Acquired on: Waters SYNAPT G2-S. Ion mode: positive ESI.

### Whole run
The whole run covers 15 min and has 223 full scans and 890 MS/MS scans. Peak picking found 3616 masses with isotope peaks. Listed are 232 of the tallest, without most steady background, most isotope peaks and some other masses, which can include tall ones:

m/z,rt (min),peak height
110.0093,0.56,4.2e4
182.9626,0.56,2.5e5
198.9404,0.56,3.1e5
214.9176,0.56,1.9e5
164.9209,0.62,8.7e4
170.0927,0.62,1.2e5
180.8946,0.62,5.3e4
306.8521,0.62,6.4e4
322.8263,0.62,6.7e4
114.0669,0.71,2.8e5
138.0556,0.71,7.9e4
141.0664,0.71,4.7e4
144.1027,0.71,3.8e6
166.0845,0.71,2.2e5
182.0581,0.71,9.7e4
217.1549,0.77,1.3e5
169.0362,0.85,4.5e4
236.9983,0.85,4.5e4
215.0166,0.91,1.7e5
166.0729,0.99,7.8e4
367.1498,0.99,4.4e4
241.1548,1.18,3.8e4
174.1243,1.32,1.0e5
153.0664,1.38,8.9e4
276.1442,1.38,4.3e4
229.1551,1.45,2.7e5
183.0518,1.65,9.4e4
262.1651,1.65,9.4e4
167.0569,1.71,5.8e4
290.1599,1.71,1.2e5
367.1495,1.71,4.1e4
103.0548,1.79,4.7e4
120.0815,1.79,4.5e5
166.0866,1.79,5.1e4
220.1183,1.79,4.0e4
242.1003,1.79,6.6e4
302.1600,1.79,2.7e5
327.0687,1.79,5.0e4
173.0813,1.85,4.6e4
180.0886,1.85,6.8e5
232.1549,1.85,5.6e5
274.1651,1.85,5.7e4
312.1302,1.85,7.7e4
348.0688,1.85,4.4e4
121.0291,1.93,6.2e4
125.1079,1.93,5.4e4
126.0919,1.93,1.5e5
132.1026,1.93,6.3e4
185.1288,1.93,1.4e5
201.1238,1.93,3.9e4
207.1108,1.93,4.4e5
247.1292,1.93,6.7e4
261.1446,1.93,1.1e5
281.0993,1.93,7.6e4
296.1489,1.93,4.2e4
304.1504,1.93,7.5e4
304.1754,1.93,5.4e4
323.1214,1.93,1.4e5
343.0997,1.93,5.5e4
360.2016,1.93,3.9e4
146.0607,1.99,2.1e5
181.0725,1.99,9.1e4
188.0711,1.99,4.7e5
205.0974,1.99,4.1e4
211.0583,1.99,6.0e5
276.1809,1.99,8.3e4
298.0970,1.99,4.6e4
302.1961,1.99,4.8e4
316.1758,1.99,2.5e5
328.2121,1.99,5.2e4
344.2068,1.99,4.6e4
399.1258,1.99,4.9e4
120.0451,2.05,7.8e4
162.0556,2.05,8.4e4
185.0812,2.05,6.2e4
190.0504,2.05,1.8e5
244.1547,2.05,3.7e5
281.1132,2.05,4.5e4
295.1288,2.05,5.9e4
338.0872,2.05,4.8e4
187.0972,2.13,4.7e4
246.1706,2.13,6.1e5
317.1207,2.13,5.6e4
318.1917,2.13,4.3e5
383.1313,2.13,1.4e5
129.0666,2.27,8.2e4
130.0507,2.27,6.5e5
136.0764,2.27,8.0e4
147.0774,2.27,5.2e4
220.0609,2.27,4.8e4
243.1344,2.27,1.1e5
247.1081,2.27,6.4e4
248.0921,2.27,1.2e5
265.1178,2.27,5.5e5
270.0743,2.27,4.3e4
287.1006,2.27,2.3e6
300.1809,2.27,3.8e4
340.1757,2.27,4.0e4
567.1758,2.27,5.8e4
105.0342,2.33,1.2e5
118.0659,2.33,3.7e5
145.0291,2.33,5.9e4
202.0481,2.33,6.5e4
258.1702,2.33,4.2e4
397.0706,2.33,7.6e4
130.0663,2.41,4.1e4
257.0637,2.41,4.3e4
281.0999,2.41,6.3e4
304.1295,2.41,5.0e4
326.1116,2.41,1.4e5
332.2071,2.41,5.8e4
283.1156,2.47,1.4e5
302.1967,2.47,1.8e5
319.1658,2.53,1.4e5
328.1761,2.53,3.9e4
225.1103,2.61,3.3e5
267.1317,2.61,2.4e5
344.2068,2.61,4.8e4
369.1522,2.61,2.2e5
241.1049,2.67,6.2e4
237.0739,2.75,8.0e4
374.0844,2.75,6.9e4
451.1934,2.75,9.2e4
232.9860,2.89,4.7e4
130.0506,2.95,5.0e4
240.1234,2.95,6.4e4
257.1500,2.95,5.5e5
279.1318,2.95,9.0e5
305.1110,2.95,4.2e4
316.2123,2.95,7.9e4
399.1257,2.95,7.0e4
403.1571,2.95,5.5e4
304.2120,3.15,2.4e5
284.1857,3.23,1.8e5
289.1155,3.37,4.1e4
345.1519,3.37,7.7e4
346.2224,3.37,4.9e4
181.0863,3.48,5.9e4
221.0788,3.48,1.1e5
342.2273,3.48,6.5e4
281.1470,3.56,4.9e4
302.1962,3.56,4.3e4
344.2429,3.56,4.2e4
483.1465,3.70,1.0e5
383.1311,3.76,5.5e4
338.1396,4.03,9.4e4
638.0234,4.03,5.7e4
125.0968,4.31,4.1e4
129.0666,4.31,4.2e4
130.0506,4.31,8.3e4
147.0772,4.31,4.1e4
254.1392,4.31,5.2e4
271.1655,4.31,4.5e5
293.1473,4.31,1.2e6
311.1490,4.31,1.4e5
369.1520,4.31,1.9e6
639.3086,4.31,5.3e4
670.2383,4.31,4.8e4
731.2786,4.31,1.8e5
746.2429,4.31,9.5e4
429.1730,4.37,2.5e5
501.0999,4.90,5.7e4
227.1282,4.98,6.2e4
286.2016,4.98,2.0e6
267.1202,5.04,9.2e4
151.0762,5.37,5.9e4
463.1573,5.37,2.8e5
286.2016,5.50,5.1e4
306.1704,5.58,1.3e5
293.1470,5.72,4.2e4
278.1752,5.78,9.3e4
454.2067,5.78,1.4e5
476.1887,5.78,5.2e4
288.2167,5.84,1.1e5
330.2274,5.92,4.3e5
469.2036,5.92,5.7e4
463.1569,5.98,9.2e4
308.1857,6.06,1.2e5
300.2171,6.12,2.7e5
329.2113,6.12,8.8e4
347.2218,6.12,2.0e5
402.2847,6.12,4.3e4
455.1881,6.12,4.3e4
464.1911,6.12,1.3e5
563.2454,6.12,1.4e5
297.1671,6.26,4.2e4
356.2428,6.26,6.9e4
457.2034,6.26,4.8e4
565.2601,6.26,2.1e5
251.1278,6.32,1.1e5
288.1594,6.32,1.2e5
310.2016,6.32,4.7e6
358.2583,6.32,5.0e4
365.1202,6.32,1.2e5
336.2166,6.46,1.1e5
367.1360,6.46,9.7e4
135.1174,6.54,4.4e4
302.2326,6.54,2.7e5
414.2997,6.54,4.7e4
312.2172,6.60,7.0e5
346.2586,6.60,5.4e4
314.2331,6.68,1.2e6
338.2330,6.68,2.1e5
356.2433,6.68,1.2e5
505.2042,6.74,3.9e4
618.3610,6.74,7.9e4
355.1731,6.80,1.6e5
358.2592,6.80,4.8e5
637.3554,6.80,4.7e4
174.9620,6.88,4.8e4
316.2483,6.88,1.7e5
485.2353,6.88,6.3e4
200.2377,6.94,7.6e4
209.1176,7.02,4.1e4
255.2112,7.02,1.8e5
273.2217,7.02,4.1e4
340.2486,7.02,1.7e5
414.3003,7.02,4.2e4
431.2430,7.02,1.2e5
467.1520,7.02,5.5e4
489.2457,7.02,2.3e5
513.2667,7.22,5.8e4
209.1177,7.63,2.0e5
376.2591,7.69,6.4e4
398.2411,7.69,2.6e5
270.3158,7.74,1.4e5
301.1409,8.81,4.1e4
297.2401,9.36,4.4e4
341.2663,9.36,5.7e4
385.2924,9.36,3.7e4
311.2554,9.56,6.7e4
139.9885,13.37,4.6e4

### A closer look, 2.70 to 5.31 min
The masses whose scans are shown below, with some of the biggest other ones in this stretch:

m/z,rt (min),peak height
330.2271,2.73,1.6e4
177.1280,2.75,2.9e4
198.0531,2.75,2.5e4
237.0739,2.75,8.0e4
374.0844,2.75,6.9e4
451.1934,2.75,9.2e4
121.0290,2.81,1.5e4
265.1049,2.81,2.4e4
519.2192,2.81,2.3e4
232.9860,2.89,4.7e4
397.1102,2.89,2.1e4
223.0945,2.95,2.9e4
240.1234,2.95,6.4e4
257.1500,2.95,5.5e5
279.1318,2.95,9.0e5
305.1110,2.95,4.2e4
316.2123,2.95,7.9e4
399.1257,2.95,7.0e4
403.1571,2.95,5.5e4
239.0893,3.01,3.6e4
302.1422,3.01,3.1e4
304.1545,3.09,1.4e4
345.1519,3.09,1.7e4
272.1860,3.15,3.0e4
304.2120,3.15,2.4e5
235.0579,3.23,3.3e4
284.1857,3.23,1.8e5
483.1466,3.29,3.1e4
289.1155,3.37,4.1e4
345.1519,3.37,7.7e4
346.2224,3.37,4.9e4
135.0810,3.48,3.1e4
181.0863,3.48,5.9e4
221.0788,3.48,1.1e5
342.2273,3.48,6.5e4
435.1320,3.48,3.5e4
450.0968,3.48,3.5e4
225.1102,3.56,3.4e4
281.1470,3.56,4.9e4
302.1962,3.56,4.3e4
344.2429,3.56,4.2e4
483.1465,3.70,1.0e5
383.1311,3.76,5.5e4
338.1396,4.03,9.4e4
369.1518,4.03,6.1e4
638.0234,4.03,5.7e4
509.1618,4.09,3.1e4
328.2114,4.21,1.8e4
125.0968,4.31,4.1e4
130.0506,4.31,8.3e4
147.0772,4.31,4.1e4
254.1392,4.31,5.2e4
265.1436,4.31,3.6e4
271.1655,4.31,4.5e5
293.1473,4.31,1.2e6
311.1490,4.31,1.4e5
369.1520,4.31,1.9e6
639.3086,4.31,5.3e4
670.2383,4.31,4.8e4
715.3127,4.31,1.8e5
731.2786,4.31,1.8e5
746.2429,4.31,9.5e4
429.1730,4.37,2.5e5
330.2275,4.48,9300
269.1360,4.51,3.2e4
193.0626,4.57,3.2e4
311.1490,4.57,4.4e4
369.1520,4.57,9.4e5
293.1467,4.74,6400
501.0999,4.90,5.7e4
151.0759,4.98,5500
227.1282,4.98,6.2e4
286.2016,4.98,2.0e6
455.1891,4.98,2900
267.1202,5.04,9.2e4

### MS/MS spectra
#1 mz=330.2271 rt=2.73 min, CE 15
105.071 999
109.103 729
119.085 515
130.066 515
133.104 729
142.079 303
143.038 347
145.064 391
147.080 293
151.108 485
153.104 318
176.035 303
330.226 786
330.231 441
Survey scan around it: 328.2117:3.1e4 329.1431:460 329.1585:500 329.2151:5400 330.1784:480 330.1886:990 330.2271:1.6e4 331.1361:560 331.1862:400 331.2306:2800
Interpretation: Fragments with one fitting formula: 153.104 C8H13N2O+, 130.066 C9H8N+, 109.103 C8H13+, 105.071 C8H9+.

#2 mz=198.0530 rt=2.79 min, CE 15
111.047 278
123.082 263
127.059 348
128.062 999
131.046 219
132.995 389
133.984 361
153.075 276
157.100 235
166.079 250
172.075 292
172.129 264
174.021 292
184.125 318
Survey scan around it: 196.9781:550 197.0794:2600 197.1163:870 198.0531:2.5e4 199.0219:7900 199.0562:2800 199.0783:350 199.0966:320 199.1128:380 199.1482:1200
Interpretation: Composition C10H9NNaO2+; not identified further. Another ion of the same compound would help confirm this. Much of the strong signal is not assigned to this ion.

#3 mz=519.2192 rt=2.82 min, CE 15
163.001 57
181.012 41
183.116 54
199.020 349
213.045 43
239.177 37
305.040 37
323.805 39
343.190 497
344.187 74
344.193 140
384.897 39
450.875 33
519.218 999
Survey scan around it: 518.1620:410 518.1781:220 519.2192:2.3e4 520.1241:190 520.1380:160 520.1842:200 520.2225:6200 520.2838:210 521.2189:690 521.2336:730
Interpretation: Best ion formula, uncertain: C25H36NaO10+. Estimated probability 0.81.
Peak assignments: 163.001 = C6H4NaO4+; 199.020 = C6H8NaO6+; 519.218 = C25H36NaO10+ precursor

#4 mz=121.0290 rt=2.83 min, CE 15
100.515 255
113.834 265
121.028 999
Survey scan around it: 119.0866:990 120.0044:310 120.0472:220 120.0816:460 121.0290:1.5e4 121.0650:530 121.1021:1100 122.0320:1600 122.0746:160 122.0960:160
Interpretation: Composition C7H5O2+; not identified further. May be an in-source fragment.

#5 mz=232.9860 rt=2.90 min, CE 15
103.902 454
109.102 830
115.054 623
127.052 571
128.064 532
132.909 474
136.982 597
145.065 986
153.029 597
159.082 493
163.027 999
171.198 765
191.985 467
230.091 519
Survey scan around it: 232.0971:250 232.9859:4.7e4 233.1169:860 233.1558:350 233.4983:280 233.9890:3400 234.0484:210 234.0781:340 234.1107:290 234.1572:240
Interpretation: Neutral losses: SO3 to 153.029.

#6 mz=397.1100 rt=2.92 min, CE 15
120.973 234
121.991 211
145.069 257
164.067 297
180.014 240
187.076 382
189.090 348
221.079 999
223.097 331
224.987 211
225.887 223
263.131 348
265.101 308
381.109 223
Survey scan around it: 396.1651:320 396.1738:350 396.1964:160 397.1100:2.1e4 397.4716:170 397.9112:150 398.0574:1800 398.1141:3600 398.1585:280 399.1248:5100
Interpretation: Neutral losses: C6H8O6 to 221.079. Candidate ion formulas, none certain: C14H25N2O7S2+, score 0.10.

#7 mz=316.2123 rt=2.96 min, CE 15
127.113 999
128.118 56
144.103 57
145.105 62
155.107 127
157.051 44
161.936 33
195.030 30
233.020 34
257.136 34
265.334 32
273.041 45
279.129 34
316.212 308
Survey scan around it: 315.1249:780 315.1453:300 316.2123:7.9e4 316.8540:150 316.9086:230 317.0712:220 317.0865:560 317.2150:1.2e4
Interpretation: Best ion formula, uncertain: C16H30NO5+. Estimated probability 0.82.
Peak assignments: 127.113 = C8H15O+ (loss of C8H15NO4); 144.103 = C7H14NO2+ (loss of C9H16O3); 155.107 = C9H15O2+ (loss of C7H15NO3); 316.212 = C16H30NO5+ precursor

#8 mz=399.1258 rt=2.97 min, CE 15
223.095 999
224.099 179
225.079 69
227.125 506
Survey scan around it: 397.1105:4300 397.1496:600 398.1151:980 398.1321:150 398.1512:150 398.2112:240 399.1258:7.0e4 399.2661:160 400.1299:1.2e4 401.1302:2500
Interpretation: Best ion formula, uncertain: C16H24NaO10+. Estimated probability 0.70.
Peak assignments: 223.095 = C10H16NaO4+ (loss of C6H8O6); 227.125 = C10H20NaO4+ (loss of C6H4O6)

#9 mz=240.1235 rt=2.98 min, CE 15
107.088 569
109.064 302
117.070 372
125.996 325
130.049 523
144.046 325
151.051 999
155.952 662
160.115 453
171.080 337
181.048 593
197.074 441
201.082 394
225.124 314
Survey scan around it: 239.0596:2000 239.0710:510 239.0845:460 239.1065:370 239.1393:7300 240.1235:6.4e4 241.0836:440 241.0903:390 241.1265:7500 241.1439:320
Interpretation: Best ion formula, uncertain: C12H18NO4+. A better scan would help confirm this. Much of the strong signal is not assigned to this ion.

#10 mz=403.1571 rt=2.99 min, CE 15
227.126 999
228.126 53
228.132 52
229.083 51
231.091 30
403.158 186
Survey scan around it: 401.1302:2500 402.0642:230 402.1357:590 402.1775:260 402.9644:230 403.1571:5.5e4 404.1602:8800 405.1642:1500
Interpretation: Ion C16H28NaO10+, likely [M+Na]+ of C16H28O10; structure open. Estimated probability 0.76.
Peak assignments: 227.126 = C10H20NaO4+ (loss of C6H8O6); 403.158 = C16H28NaO10+ precursor

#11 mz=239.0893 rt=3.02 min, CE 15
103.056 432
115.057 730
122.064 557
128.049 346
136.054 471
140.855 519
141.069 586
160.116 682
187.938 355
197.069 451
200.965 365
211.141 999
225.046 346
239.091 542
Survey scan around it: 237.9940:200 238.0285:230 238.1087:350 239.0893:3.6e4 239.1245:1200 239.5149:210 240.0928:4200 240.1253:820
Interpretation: No annotation.

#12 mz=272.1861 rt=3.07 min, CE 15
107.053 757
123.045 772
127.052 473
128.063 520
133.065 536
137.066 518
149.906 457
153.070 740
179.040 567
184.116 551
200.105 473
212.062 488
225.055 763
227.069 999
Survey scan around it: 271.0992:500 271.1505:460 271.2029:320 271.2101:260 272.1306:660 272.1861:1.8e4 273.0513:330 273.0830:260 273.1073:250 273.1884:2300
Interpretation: Best ion formula, uncertain: C14H26NO4+. The call may need more than this one scan. Much of the strong signal is not assigned to this ion.

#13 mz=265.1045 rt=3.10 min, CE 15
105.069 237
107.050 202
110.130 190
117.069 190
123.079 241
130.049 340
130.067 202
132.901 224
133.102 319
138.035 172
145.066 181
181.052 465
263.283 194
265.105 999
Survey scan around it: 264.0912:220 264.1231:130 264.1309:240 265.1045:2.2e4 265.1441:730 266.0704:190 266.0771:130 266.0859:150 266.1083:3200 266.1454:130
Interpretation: Best ion formula, uncertain: C14H17O5+. The call may need more than this one scan. Much of the strong signal is not assigned to this ion.

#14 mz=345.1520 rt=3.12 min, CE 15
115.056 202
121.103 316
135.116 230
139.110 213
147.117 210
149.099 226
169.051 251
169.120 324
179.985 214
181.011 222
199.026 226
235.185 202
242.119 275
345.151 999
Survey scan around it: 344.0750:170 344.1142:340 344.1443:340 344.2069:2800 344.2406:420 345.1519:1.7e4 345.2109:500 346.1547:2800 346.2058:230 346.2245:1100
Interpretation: Best ion formula, uncertain: C14H26NaO8+. A better scan would help confirm this. Much of the strong signal is not assigned to this ion.

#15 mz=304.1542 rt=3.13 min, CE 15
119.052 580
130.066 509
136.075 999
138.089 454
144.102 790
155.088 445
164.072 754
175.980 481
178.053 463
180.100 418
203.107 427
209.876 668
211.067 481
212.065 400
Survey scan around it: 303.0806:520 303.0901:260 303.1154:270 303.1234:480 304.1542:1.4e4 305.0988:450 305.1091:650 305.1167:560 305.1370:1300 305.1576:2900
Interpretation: Best ion formula, uncertain: C17H22NO4+. Much of the strong signal is not assigned to this ion.

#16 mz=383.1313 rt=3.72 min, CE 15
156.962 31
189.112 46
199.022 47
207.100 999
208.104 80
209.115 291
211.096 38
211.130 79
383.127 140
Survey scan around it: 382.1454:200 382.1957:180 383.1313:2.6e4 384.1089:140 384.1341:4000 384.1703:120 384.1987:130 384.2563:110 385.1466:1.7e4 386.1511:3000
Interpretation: Ion C16H24NaO9+, likely [M+Na]+ of C16H24O9; structure open. Estimated probability 0.83.
Peak assignments: 189.112 = C9H17O4+ (loss of C7H7NaO5); 199.022 = C6H8NaO6+ (loss of C10H16O3); 207.100 = C10H16NaO3+ (loss of C6H8O6); 209.115 = C10H18NaO3+ (loss of C6H6O6); 211.130 = C10H20NaO3+ (loss of C6H4O6); 383.127 = C16H24NaO9+ precursor

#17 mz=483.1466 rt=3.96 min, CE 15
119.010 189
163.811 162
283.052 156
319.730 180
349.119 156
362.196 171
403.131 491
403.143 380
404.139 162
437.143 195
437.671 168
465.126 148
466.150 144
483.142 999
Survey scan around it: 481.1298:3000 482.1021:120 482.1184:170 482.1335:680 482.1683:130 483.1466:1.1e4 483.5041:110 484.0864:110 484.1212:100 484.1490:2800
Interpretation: Best ion formula, uncertain: C20H28NaO12+. A better scan would help confirm this. Much of the strong signal is not assigned to this ion.

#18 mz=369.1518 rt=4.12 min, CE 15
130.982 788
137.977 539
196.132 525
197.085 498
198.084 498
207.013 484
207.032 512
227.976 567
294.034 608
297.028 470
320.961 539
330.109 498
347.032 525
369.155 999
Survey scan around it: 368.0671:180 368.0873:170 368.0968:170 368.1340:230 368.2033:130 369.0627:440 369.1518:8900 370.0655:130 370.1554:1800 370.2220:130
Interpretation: Best ion formula, uncertain: C16H26NaO8+. A better scan would help confirm this. Much of the strong signal is not assigned to this ion.

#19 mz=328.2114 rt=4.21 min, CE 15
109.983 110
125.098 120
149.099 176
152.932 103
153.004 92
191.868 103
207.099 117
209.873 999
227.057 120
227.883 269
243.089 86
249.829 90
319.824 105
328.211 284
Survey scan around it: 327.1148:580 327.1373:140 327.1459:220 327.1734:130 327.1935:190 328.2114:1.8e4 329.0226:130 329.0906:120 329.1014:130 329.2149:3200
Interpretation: Best ion formula, uncertain: C17H30NO5+. The call may need more than this one scan. Much of the strong signal is not assigned to this ion.

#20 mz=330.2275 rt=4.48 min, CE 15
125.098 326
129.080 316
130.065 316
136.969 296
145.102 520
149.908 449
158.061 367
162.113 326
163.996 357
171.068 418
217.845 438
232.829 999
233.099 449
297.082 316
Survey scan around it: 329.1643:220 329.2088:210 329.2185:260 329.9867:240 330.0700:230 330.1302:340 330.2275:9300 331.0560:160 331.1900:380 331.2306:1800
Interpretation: Composition C17H32NO5+; not identified further. A better scan would help confirm this. Much of the strong signal is not assigned to this ion.

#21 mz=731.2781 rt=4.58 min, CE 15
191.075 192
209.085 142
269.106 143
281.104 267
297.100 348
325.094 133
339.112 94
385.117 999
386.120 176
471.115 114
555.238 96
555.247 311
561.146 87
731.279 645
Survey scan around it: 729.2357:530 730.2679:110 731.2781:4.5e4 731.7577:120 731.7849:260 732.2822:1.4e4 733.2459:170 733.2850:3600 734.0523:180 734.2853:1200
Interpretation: Neutral losses: C6H8O6 to 555.247.

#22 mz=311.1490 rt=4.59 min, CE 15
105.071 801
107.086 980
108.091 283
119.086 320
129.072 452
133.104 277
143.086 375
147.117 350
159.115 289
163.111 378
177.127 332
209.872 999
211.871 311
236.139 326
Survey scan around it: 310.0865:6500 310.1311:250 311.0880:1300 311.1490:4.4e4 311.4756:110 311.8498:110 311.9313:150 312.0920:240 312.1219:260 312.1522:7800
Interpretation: Best ion formula, uncertain: C16H23O6+. Estimated probability 0.60.
Peak assignments: 105.071 = C8H9+; 107.086 = C8H11+; 119.086 = C9H11+ (loss of C7H12O6); 143.086 = C11H11+ (loss of C5H12O6); 147.117 = C11H15+ (loss of C5H8O6); 163.111 = C11H15O+ (loss of C5H8O5); 177.127 = C12H17O+ (loss of C4H6O5)

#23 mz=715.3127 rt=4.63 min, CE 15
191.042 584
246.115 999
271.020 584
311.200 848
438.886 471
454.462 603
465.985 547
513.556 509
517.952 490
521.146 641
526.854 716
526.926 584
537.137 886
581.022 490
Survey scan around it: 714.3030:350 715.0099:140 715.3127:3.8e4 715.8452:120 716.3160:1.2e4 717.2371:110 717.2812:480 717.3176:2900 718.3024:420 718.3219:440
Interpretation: Best ion formula, uncertain: C32H53NNaO13S+. The selected precursor is its M+1 isotope peak. Estimated probability 0.76.

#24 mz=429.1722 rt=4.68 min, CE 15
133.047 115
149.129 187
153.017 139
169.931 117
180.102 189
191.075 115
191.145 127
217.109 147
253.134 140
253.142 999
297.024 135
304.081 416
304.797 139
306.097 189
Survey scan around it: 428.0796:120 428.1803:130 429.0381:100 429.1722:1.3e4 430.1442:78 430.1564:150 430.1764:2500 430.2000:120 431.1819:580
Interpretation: Composition C18H30NaO10+; not identified further. A better scan would help confirm this. Estimated probability 0.96.
Peak assignments: 153.017 = C5H6NaO4+; 191.145 = C13H19O+; 217.109 = C10H17O5+; 253.142 = C12H22NaO4+ (loss of C6H8O6)

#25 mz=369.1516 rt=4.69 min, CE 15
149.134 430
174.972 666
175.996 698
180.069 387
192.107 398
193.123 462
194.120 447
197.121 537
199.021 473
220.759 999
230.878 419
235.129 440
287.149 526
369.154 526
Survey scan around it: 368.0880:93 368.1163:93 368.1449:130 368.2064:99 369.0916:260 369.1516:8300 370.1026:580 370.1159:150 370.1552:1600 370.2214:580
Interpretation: Best ion formula, uncertain: C16H26NaO8+. A better scan would help confirm this. Much of the strong signal is not assigned to this ion.

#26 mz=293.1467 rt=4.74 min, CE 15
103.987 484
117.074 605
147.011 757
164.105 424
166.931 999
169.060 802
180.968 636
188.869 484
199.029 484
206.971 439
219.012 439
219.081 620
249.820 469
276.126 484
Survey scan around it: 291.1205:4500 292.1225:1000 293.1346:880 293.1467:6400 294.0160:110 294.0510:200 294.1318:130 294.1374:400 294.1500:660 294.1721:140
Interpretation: Best ion formula, uncertain: C13H22N2NaO4+. A better scan would help confirm this. Much of the strong signal is not assigned to this ion.

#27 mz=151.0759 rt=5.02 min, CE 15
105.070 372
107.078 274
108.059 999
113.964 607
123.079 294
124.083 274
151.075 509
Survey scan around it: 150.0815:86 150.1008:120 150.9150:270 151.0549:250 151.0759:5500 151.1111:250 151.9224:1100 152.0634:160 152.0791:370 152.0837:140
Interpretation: Best ion formula, uncertain: C9H11O2+. Much of the strong signal is not assigned to this ion.

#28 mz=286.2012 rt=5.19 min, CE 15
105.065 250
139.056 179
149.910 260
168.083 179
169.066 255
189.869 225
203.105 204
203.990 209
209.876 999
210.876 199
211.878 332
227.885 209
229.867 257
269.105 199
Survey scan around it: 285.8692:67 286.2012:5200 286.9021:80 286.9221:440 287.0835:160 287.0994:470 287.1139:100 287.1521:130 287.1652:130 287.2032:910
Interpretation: Best ion formula, uncertain: C15H28NO4+. A better scan would help confirm this. Much of the strong signal is not assigned to this ion.

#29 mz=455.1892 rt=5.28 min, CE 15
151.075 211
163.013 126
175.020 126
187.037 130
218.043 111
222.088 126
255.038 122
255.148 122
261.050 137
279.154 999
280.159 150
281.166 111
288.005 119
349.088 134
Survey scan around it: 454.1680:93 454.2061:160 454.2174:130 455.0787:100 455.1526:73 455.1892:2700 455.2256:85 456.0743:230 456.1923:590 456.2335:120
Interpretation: Unassigned.

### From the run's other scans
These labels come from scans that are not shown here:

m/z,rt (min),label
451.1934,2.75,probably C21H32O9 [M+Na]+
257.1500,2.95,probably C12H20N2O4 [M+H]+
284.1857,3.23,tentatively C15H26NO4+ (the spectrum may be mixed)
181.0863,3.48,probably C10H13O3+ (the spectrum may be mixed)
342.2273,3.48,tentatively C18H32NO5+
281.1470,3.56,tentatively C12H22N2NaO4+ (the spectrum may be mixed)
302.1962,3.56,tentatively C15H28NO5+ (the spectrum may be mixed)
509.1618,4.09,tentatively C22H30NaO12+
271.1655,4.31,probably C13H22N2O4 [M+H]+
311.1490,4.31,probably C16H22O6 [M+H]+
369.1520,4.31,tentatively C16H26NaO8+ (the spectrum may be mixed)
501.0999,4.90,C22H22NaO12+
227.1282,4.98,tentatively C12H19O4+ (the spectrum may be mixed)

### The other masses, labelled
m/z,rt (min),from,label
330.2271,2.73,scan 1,unknown
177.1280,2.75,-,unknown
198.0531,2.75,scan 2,probably C10H9NNaO2+ (the spectrum may be mixed)
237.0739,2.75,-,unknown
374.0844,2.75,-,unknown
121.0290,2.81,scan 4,probably C7H5O2+
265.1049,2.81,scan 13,tentatively C14H17O5+ (the spectrum may be mixed)
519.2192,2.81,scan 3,tentatively C25H36NaO10+
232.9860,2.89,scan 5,unknown
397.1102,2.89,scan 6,unknown
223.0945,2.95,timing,probably an in-source fragment of the molecule that gives 399.1257 (tentatively C16H24NaO10+)
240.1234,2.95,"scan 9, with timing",probably [M+H-NH3]+ of the molecule that gives 257.1500 (C12H20N2O4)
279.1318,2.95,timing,probably [M+Na]+ of the molecule that gives 257.1500 (C12H20N2O4)
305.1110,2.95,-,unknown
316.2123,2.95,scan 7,tentatively C16H30NO5+
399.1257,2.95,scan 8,tentatively C16H24NaO10+
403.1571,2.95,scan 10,probably C16H28O10 [M+Na]+
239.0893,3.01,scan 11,unknown
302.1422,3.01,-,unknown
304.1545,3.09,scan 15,tentatively C17H22NO4+ (the spectrum may be mixed)
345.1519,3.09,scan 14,tentatively C14H26NaO8+ (the spectrum may be mixed)
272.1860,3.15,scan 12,tentatively C14H26NO4+ (the spectrum may be mixed)
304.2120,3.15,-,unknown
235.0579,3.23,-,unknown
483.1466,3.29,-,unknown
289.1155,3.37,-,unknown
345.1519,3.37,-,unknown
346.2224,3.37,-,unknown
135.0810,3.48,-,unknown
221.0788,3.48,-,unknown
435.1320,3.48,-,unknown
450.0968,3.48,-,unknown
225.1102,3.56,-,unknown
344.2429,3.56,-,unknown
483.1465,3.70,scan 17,tentatively C20H28NaO12+ (the spectrum may be mixed)
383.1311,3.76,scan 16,probably C16H24O9 [M+Na]+
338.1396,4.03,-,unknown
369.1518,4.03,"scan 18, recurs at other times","tentatively C16H26NaO8+ (the spectrum may be mixed) (perhaps background, or a peak's tail)"
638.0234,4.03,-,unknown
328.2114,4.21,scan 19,tentatively C17H30NO5+ (the spectrum may be mixed)
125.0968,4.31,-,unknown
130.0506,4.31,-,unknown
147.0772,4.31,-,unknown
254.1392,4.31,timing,probably [M+H-NH3]+ of the molecule that gives 271.1655 (C13H22N2O4)
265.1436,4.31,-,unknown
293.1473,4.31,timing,probably [M+Na]+ of the molecule that gives 271.1655 (C13H22N2O4)
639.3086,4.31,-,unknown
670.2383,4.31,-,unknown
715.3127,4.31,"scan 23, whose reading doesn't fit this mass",unknown
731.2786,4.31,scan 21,unknown
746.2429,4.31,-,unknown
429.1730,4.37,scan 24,probably C18H30NaO10+
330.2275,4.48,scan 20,probably C17H32NO5+ (the spectrum may be mixed)
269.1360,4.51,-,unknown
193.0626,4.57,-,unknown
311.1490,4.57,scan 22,tentatively C16H23O6+
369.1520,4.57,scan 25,tentatively C16H26NaO8+ (the spectrum may be mixed)
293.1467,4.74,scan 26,tentatively C13H22N2NaO4+ (the spectrum may be mixed)
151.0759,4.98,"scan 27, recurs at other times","tentatively C9H11O2+ (the spectrum may be mixed) (perhaps background, or a peak's tail)"
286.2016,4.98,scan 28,tentatively C15H28NO4+ (the spectrum may be mixed)
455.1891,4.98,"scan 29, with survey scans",probably an isotope peak of 452.1915
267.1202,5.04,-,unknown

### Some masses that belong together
- At 2.95 min, 3 masses probably come from one molecule, C12H20N2O4: 257.1500 [M+H]+, 279.1318 [M+Na]+ and 240.1234 [M+H-NH3]+.
- At 4.31 min, 3 masses probably come from one molecule, C13H22N2O4: 271.1655 [M+H]+, 293.1473 [M+Na]+ and 254.1392 [M+H-NH3]+.